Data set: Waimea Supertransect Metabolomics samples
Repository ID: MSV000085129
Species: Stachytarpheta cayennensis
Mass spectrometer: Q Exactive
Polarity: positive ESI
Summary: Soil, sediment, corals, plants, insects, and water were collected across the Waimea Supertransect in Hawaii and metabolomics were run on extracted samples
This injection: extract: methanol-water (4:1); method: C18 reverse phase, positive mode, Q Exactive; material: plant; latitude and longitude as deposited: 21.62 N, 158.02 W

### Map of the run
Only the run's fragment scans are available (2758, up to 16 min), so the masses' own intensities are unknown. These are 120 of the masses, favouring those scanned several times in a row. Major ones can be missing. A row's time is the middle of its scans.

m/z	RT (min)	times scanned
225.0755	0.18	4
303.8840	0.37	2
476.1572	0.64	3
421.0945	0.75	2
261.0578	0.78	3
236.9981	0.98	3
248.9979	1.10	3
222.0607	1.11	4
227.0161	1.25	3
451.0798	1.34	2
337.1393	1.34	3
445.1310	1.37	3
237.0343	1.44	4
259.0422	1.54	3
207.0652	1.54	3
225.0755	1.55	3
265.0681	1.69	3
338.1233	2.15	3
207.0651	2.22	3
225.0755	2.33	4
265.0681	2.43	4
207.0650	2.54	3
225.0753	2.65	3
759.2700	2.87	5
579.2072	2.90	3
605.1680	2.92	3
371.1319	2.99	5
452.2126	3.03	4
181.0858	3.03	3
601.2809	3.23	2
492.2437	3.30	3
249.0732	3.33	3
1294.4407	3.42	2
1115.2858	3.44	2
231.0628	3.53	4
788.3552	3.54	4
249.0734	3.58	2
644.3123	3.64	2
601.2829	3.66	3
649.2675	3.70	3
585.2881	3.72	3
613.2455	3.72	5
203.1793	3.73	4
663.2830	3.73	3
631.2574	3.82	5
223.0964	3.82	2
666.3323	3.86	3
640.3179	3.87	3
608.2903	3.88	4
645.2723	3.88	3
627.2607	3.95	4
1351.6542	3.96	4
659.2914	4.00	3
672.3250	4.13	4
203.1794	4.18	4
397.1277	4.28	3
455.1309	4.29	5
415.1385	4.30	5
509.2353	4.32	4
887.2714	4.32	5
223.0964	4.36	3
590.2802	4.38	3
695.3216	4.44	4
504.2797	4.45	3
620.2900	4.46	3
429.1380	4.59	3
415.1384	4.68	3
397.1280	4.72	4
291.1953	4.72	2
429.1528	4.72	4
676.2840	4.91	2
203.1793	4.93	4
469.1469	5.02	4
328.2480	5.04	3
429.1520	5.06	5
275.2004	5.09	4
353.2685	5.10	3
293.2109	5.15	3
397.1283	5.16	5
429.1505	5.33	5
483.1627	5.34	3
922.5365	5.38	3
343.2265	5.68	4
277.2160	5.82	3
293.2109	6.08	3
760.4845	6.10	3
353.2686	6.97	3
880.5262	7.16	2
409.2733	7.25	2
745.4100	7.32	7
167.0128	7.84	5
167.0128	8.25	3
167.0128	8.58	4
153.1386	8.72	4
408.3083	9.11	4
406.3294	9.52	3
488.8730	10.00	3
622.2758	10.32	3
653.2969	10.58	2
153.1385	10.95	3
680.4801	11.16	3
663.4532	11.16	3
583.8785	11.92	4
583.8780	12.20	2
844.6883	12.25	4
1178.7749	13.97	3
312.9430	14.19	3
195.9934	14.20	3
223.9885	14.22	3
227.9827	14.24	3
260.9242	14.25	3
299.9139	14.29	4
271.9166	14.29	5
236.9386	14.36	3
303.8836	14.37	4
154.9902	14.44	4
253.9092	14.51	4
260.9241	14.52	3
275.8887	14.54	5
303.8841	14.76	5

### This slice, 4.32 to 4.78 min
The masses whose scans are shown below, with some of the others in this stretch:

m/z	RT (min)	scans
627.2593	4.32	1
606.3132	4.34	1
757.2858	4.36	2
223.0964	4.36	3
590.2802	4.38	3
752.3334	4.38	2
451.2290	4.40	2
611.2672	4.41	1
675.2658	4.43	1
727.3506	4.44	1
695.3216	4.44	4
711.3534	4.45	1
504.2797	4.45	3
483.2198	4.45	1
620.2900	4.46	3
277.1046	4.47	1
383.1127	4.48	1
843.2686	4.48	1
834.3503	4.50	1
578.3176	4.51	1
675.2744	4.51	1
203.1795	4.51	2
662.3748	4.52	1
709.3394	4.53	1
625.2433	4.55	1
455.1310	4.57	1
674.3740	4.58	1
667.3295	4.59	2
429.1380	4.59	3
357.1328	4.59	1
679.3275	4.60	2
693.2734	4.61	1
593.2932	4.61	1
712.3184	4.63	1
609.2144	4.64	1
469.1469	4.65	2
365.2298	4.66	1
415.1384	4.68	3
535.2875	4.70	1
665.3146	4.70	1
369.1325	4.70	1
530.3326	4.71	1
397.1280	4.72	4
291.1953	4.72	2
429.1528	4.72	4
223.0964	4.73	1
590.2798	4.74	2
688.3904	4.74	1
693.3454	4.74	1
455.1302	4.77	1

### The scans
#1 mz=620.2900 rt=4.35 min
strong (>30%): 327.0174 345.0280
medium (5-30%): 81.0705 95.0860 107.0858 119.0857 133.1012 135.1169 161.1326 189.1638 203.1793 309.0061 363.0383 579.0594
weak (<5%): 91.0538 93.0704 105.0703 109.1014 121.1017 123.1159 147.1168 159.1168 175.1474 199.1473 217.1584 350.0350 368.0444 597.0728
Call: Best ion formula, uncertain: C28H46NO14+. This scan alone may not settle the call.

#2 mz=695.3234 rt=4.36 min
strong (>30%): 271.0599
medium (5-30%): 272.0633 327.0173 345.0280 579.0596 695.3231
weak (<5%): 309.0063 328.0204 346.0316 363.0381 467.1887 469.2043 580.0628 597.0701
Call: Best ion formula, uncertain: C33H52NaO14+. This ion alone may not settle the call.
Fragment ions: m/z 695.3231 C33H52NaO14+ precursor | m/z 271.0599 C15H11O5+

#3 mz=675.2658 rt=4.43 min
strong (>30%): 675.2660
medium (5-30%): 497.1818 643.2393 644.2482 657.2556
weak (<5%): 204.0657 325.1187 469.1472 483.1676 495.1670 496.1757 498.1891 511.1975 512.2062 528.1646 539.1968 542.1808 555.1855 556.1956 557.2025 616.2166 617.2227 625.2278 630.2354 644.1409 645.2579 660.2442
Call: Best ion formula, uncertain: C35H39N4O10+. Likely class: Tetrapyrroles and derivatives. This scan alone may not settle the call.
Fragment ions: m/z 675.2660 C35H39N4O10+ precursor | m/z 660.2442 C34H36N4O10+• | m/z 657.2556 C35H37N4O9+ | m/z 645.2579 C34H37N4O9+ | m/z 644.2482 C34H36N4O9+• | m/z 643.2393 C34H35N4O9+ | m/z 616.2166 C32H32N4O9+• | m/z 557.2025 C30H29N4O7+ | m/z 555.1855 C27H29N3O10+• | m/z 542.1808 C31H28NO8+ | m/z 498.1891 C25H28N3O8+ | m/z 496.1757 C30H26NO6+ | m/z 325.1187 C18H17N2O4+ | m/z 204.0657 C11H10NO3+

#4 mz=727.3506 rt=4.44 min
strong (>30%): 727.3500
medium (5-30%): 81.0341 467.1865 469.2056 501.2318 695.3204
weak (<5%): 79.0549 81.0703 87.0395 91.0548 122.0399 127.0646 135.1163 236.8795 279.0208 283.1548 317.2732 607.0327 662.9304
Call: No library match. Formula: undetermined. Low-mass fragments fit 91.0548 C7H7+, 81.0703 C6H9+, 81.0341 C5H5O+, 79.0549 C6H7+.

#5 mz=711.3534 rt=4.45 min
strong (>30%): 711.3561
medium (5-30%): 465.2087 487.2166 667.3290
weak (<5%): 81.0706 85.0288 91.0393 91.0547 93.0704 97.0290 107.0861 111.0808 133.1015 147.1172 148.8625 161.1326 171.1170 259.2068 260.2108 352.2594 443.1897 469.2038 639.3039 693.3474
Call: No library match. Tentative formulas, best first: C34H56NaO14+, score 0.12. Low-mass fragments fit 171.1170 C13H15+, 161.1326 C12H17+, 147.1172 C11H15+, 133.1015 C10H13+, 111.0808 C7H11O+, 107.0861 C8H11+, 97.0290 C5H5O2+, 93.0704 C7H9+, 91.0547 C7H7+, 91.0393 C3H7O3+, 85.0288 C4H5O2+, 81.0706 C6H9+.

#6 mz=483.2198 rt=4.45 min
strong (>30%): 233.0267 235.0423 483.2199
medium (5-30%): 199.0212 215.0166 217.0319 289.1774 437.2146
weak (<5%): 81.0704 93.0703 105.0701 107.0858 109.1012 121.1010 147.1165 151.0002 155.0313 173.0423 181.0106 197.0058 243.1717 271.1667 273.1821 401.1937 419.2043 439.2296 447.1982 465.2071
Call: Ion C22H36NaO10+, likely [M+Na]+ of C22H36O10; structure open.
Fragment ions: m/z 483.2199 C22H36NaO10+ precursor | m/z 437.2146 C21H34NaO8+ | m/z 289.1774 C16H26NaO3+ | m/z 273.1821 C16H26NaO2+ | m/z 271.1667 C16H24NaO2+ | m/z 243.1717 C15H24NaO+ | m/z 235.0423 C6H12NaO8+ | m/z 233.0267 C6H10NaO8+ | m/z 217.0319 C6H10NaO7+ | m/z 215.0166 C6H8NaO7+ | m/z 199.0212 C6H8NaO6+ | m/z 155.0313 C5H8NaO4+ | m/z 151.0002 C5H4NaO4+

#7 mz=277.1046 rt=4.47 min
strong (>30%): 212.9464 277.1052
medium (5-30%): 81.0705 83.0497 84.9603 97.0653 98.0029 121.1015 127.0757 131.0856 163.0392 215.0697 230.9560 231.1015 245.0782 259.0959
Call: Best ion formula, uncertain: C13H18NaO5+. This scan alone may not settle the call.
Fragment ions: m/z 277.1052 C13H18NaO5+ precursor | m/z 245.0782 C12H14NaO4+ | m/z 163.0392 C9H7O3+ | m/z 131.0856 C10H11+ | m/z 127.0757 C7H11O2+ | m/z 121.1015 C9H13+ | m/z 97.0653 C6H9O+ | m/z 83.0497 C5H7O+ | m/z 81.0705 C6H9+

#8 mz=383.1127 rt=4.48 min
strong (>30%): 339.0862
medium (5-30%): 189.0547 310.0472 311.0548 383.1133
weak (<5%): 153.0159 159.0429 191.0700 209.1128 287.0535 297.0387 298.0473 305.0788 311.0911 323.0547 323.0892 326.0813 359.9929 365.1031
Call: Best ion formula, uncertain: C21H19O7+.
Fragment ions: m/z 383.1133 C21H19O7+ precursor | m/z 339.0862 C19H15O6+ | m/z 311.0548 C17H11O6+ | m/z 191.0700 C11H11O3+ | m/z 189.0547 C11H9O3+

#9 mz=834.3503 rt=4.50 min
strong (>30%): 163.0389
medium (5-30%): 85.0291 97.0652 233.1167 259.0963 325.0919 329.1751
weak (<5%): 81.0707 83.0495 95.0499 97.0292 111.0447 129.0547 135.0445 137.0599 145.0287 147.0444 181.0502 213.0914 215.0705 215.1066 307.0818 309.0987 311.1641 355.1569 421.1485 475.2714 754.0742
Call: Best ion formula, uncertain: C41H56NO17+.
Fragment ions: m/z 329.1751 C20H25O4+ | m/z 325.0919 C15H17O8+ | m/z 259.0963 C15H15O4+ | m/z 233.1167 C14H17O3+ | m/z 215.0705 C13H11O3+ | m/z 163.0389 C9H7O3+ | m/z 97.0652 C6H9O+ | m/z 85.0291 C4H5O2+

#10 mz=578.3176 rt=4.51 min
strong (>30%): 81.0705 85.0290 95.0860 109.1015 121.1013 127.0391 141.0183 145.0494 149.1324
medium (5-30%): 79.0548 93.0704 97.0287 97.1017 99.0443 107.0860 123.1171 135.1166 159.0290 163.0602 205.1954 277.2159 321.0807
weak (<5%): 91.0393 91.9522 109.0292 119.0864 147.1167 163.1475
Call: Ion C27H48NO12+, likely [M+NH4]+ of C27H44O12; structure open.
Fragment ions: m/z 277.2159 C18H29O2+ | m/z 205.1954 C15H25+ | m/z 163.1475 C12H19+ | m/z 163.0602 C6H11O5+ | m/z 159.0290 C6H7O5+ | m/z 149.1324 C11H17+ | m/z 147.1167 C11H15+ | m/z 145.0494 C6H9O4+ | m/z 141.0183 C6H5O4+ | m/z 135.1166 C10H15+ | m/z 127.0391 C6H7O3+ | m/z 123.1171 C9H15+ | m/z 121.1013 C9H13+ | m/z 119.0864 C9H11+ | m/z 109.1015 C8H13+ | m/z 109.0292 C6H5O2+ | m/z 107.0860 C8H11+ | m/z 99.0443 C5H7O2+ | m/z 97.1017 C7H13+ | m/z 97.0287 C5H5O2+ | m/z 95.0860 C7H11+ | m/z 93.0704 C7H9+ | m/z 91.0393 C3H7O3+ | m/z 85.0290 C4H5O2+ | m/z 81.0705 C6H9+ | m/z 79.0548 C6H7+

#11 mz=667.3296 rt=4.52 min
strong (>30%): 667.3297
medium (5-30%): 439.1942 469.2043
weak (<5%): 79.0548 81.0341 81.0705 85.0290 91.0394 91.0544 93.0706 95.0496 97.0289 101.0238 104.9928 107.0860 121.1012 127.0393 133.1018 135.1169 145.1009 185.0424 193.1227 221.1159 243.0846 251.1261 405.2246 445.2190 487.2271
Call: Best ion formula, uncertain: C32H52NaO13+.
Fragment ions: m/z 667.3297 C32H52NaO13+ precursor | m/z 469.2043 C21H34NaO10+ | m/z 445.2190 C23H34NaO7+ | m/z 439.1942 C20H32NaO9+ | m/z 405.2246 C21H34NaO6+ | m/z 251.1261 C12H20NaO4+ | m/z 243.0846 C9H16NaO6+ | m/z 221.1159 C11H18NaO3+ | m/z 193.1227 C12H17O2+ | m/z 185.0424 C6H10NaO5+ | m/z 145.1009 C11H13+ | m/z 135.1169 C10H15+ | m/z 133.1018 C10H13+ | m/z 127.0393 C6H7O3+ | m/z 121.1012 C9H13+ | m/z 107.0860 C8H11+ | m/z 101.0238 C4H5O3+ | m/z 97.0289 C5H5O2+ | m/z 95.0496 C6H7O+ | m/z 93.0706 C7H9+ | m/z 91.0544 C7H7+ | m/z 91.0394 C3H7O3+ | m/z 85.0290 C4H5O2+ | m/z 81.0705 C6H9+ | m/z 81.0341 C5H5O+ | m/z 79.0548 C6H7+

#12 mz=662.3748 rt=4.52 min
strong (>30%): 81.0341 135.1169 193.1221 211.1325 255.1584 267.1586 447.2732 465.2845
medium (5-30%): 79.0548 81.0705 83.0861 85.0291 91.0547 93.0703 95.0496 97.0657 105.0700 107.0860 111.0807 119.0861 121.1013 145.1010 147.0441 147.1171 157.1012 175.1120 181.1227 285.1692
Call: Ion C32H56NO13+, likely [M+NH4]+ of C32H52O13; structure open.
Fragment ions: m/z 465.2845 C26H41O7+ | m/z 285.1692 C15H25O5+ | m/z 267.1586 C15H23O4+ | m/z 211.1325 C12H19O3+ | m/z 193.1221 C12H17O2+ | m/z 181.1227 C11H17O2+ | m/z 175.1120 C12H15O+ | m/z 157.1012 C12H13+ | m/z 147.1171 C11H15+ | m/z 147.0441 C9H7O2+ | m/z 145.1010 C11H13+ | m/z 135.1169 C10H15+ | m/z 121.1013 C9H13+ | m/z 119.0861 C9H11+ | m/z 111.0807 C7H11O+ | m/z 107.0860 C8H11+ | m/z 105.0700 C8H9+ | m/z 97.0657 C6H9O+ | m/z 95.0496 C6H7O+ | m/z 93.0703 C7H9+ | m/z 91.0547 C7H7+ | m/z 85.0291 C4H5O2+ | m/z 83.0861 C6H11+ | m/z 81.0705 C6H9+ | m/z 81.0341 C5H5O+ | m/z 79.0548 C6H7+

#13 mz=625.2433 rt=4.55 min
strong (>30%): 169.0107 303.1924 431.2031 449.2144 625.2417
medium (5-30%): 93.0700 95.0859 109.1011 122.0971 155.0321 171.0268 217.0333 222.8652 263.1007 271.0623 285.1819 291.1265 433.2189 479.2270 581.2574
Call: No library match. Formula: undetermined. Low-mass fragments fit 122.0971 C8H12N+, 109.1011 C8H13+, 95.0859 C7H11+, 93.0700 C7H9+.

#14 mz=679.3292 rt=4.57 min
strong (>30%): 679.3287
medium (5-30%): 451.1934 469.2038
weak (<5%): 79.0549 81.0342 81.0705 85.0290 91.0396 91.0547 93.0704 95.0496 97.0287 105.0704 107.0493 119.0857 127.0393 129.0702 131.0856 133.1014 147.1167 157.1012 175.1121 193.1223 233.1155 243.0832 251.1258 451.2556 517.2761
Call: Best ion formula, uncertain: C33H52NaO13+.
Fragment ions: m/z 679.3287 C33H52NaO13+ precursor | m/z 469.2038 C21H34NaO10+ | m/z 451.2556 C21H39O10+ | m/z 451.1934 C21H32NaO9+ | m/z 251.1258 C12H20NaO4+ | m/z 233.1155 C12H18NaO3+ | m/z 193.1223 C12H17O2+ | m/z 175.1121 C12H15O+ | m/z 157.1012 C12H13+ | m/z 147.1167 C11H15+ | m/z 133.1014 C10H13+ | m/z 131.0856 C10H11+ | m/z 129.0702 C10H9+ | m/z 127.0393 C6H7O3+ | m/z 119.0857 C9H11+ | m/z 107.0493 C7H7O+ | m/z 105.0704 C8H9+ | m/z 97.0287 C5H5O2+ | m/z 95.0496 C6H7O+ | m/z 93.0704 C7H9+ | m/z 91.0547 C7H7+ | m/z 91.0396 C3H7O3+ | m/z 85.0290 C4H5O2+ | m/z 81.0705 C6H9+ | m/z 81.0342 C5H5O+ | m/z 79.0549 C6H7+

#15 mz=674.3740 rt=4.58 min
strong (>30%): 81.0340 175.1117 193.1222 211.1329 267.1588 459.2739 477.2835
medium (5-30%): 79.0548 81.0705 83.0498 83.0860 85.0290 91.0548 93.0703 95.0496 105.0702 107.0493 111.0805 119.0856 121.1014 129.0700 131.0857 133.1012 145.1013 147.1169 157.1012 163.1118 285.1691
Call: Ion C33H56NO13+, likely [M+NH4]+ of C33H52O13; structure open.
Fragment ions: m/z 267.1588 C15H23O4+ | m/z 211.1329 C12H19O3+ | m/z 193.1222 C12H17O2+ | m/z 175.1117 C12H15O+ | m/z 163.1118 C11H15O+ | m/z 157.1012 C12H13+ | m/z 147.1169 C11H15+ | m/z 145.1013 C11H13+ | m/z 133.1012 C10H13+ | m/z 131.0857 C10H11+ | m/z 129.0700 C10H9+ | m/z 121.1014 C9H13+ | m/z 119.0856 C9H11+ | m/z 111.0805 C7H11O+ | m/z 107.0493 C7H7O+ | m/z 105.0702 C8H9+ | m/z 95.0496 C6H7O+ | m/z 93.0703 C7H9+ | m/z 91.0548 C7H7+ | m/z 85.0290 C4H5O2+ | m/z 83.0860 C6H11+ | m/z 83.0498 C5H7O+ | m/z 81.0705 C6H9+ | m/z 81.0340 C5H5O+ | m/z 79.0548 C6H7+

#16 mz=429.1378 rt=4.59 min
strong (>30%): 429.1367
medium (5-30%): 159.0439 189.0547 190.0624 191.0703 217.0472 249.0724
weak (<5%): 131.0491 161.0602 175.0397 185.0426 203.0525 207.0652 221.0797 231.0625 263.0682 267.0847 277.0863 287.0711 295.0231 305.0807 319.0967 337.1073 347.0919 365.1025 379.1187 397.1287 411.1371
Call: Best ion formula, uncertain: C17H26NaO11+.
Ranked candidates for C17H26O11 [M+Na]+: 0.38 Ipolamiide, COC(=O)C1=COC(OC2OC(CO)C(O)C(O)C2O)C2C(C)(O)CCC12O | 0.03 Shanzhiside methyl ester, COC(=O)C1=COC(OC2OC(CO)C(O)C(O)C2O)C2C1C(O)CC2(C)O | 0.59 something else
Fragment ions: m/z 429.1367 C17H26NaO11+ precursor | m/z 267.0847 C11H16NaO6+ | m/z 231.0625 C11H12NaO4+ | m/z 221.0797 C10H14NaO4+ | m/z 217.0472 C10H10NaO4+ | m/z 207.0652 C11H11O4+ | m/z 203.0525 C6H12NaO6+ | m/z 191.0703 C11H11O3+ | m/z 190.0624 C11H10O3+• | m/z 189.0547 C11H9O3+ | m/z 185.0426 C6H10NaO5+ | m/z 175.0397 C10H7O3+ | m/z 161.0602 C10H9O2+ | m/z 159.0439 C10H7O2+ | m/z 131.0491 C9H7O+

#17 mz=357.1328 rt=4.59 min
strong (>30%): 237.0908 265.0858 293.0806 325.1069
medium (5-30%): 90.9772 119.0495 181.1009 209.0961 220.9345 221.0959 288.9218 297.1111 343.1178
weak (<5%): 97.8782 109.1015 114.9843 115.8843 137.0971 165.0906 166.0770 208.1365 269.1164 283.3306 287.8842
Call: Ion C20H21O6+, likely [M+H]+ of C20H20O6; structure open.
Fragment ions: m/z 343.1178 C19H19O6+ | m/z 325.1069 C19H17O5+ | m/z 293.0806 C18H13O4+ | m/z 265.0858 C17H13O3+ | m/z 237.0908 C16H13O2+ | m/z 221.0959 C16H13O+ | m/z 209.0961 C15H13O+ | m/z 181.1009 C14H13+ | m/z 137.0971 C9H13O+ | m/z 119.0495 C8H7O+ | m/z 109.1015 C8H13+

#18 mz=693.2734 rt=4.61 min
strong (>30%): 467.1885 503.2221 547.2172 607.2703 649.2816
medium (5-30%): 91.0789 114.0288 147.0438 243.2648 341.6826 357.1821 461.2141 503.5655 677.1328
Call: Best ion formula, uncertain: C32H46NaO15+. This ion alone may not settle the call.

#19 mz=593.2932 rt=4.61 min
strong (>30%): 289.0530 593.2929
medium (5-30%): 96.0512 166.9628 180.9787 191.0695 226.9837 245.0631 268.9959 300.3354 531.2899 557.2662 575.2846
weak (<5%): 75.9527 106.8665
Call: Best ion formula, uncertain: C29H46NaO11+.
Fragment ions: m/z 593.2929 C29H46NaO11+ precursor | m/z 575.2846 C29H44NaO10+ | m/z 289.0530 C9H14NaO9+ | m/z 245.0631 C8H14NaO7+

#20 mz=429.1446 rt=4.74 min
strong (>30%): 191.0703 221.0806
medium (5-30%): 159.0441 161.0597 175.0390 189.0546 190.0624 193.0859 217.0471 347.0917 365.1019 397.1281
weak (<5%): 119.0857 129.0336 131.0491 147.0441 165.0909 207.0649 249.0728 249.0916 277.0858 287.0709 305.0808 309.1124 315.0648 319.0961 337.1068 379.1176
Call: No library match. Tentative formulas, best first: C15H30N2O8PS+, score 0.15.

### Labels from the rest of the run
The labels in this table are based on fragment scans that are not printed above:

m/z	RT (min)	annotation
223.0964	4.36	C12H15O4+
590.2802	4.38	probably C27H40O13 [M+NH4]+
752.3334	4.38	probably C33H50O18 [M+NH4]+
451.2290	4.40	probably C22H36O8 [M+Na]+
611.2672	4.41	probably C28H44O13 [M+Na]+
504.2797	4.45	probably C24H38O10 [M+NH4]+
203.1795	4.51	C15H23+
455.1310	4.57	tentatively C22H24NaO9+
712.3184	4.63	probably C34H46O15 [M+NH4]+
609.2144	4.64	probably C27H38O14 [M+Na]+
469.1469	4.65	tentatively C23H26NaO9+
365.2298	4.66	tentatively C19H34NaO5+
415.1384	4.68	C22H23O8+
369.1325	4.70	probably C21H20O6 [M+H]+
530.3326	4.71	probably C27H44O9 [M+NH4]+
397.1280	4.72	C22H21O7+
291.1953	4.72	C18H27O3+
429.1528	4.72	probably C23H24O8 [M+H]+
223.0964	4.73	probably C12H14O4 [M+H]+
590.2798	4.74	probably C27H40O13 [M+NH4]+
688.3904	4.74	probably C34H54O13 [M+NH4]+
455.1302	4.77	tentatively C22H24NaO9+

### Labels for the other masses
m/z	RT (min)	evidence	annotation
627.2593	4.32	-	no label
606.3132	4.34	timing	probably [M+NH4]+ of the molecule that gives 611.2672 (C28H44O13)
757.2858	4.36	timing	probably [M+Na]+ of the molecule that gives 752.3334 (C33H50O18)
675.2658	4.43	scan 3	tentatively C35H39N4O10+
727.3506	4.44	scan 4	no label
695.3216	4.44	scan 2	tentatively C33H52NaO14+
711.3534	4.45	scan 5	no label
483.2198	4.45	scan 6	probably C22H36O10 [M+Na]+
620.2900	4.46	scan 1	tentatively C28H46NO14+
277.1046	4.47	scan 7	tentatively C13H18NaO5+
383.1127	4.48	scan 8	tentatively C21H19O7+
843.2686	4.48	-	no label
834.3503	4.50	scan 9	tentatively C41H56NO17+
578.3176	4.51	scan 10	probably C27H44O12 [M+NH4]+
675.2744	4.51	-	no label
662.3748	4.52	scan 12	probably C32H52O13 [M+NH4]+
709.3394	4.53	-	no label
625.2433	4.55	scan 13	no label
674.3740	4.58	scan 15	probably C33H52O13 [M+NH4]+
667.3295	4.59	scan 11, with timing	probably [M+Na]+ of the molecule that gives 662.3748 (C32H52O13)
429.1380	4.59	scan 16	tentatively C17H26NaO11+
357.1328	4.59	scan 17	probably C20H20O6 [M+H]+
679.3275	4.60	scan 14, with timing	probably [M+Na]+ of the molecule that gives 674.3740 (C33H52O13)
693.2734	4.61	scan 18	tentatively C32H46NaO15+
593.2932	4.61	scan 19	tentatively C29H46NaO11+
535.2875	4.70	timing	probably [M+Na]+ of the molecule that gives 530.3326 (C27H44O9)
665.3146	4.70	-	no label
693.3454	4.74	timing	probably [M+Na]+ of the molecule that gives 688.3904 (C34H54O13)

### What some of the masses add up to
- At 4.38 min, 2 masses probably come from one molecule, C33H50O18: 752.3334 [M+NH4]+ and 757.2858 [M+Na]+.
- At 4.41 min, 2 masses probably come from one molecule, C28H44O13: 611.2672 [M+Na]+ and 606.3132 [M+NH4]+.
- At 4.52 min, 2 masses probably come from one molecule, C32H52O13: 662.3748 [M+NH4]+ and 667.3295 [M+Na]+.
- At 4.58 min, 2 masses probably come from one molecule, C33H52O13: 674.3740 [M+NH4]+ and 679.3275 [M+Na]+.
- At 4.71 min, 2 masses probably come from one molecule, C27H44O9: 530.3326 [M+NH4]+ and 535.2875 [M+Na]+.
- At 4.74 min, 2 masses probably come from one molecule, C34H54O13: 688.3904 [M+NH4]+ and 693.3454 [M+Na]+.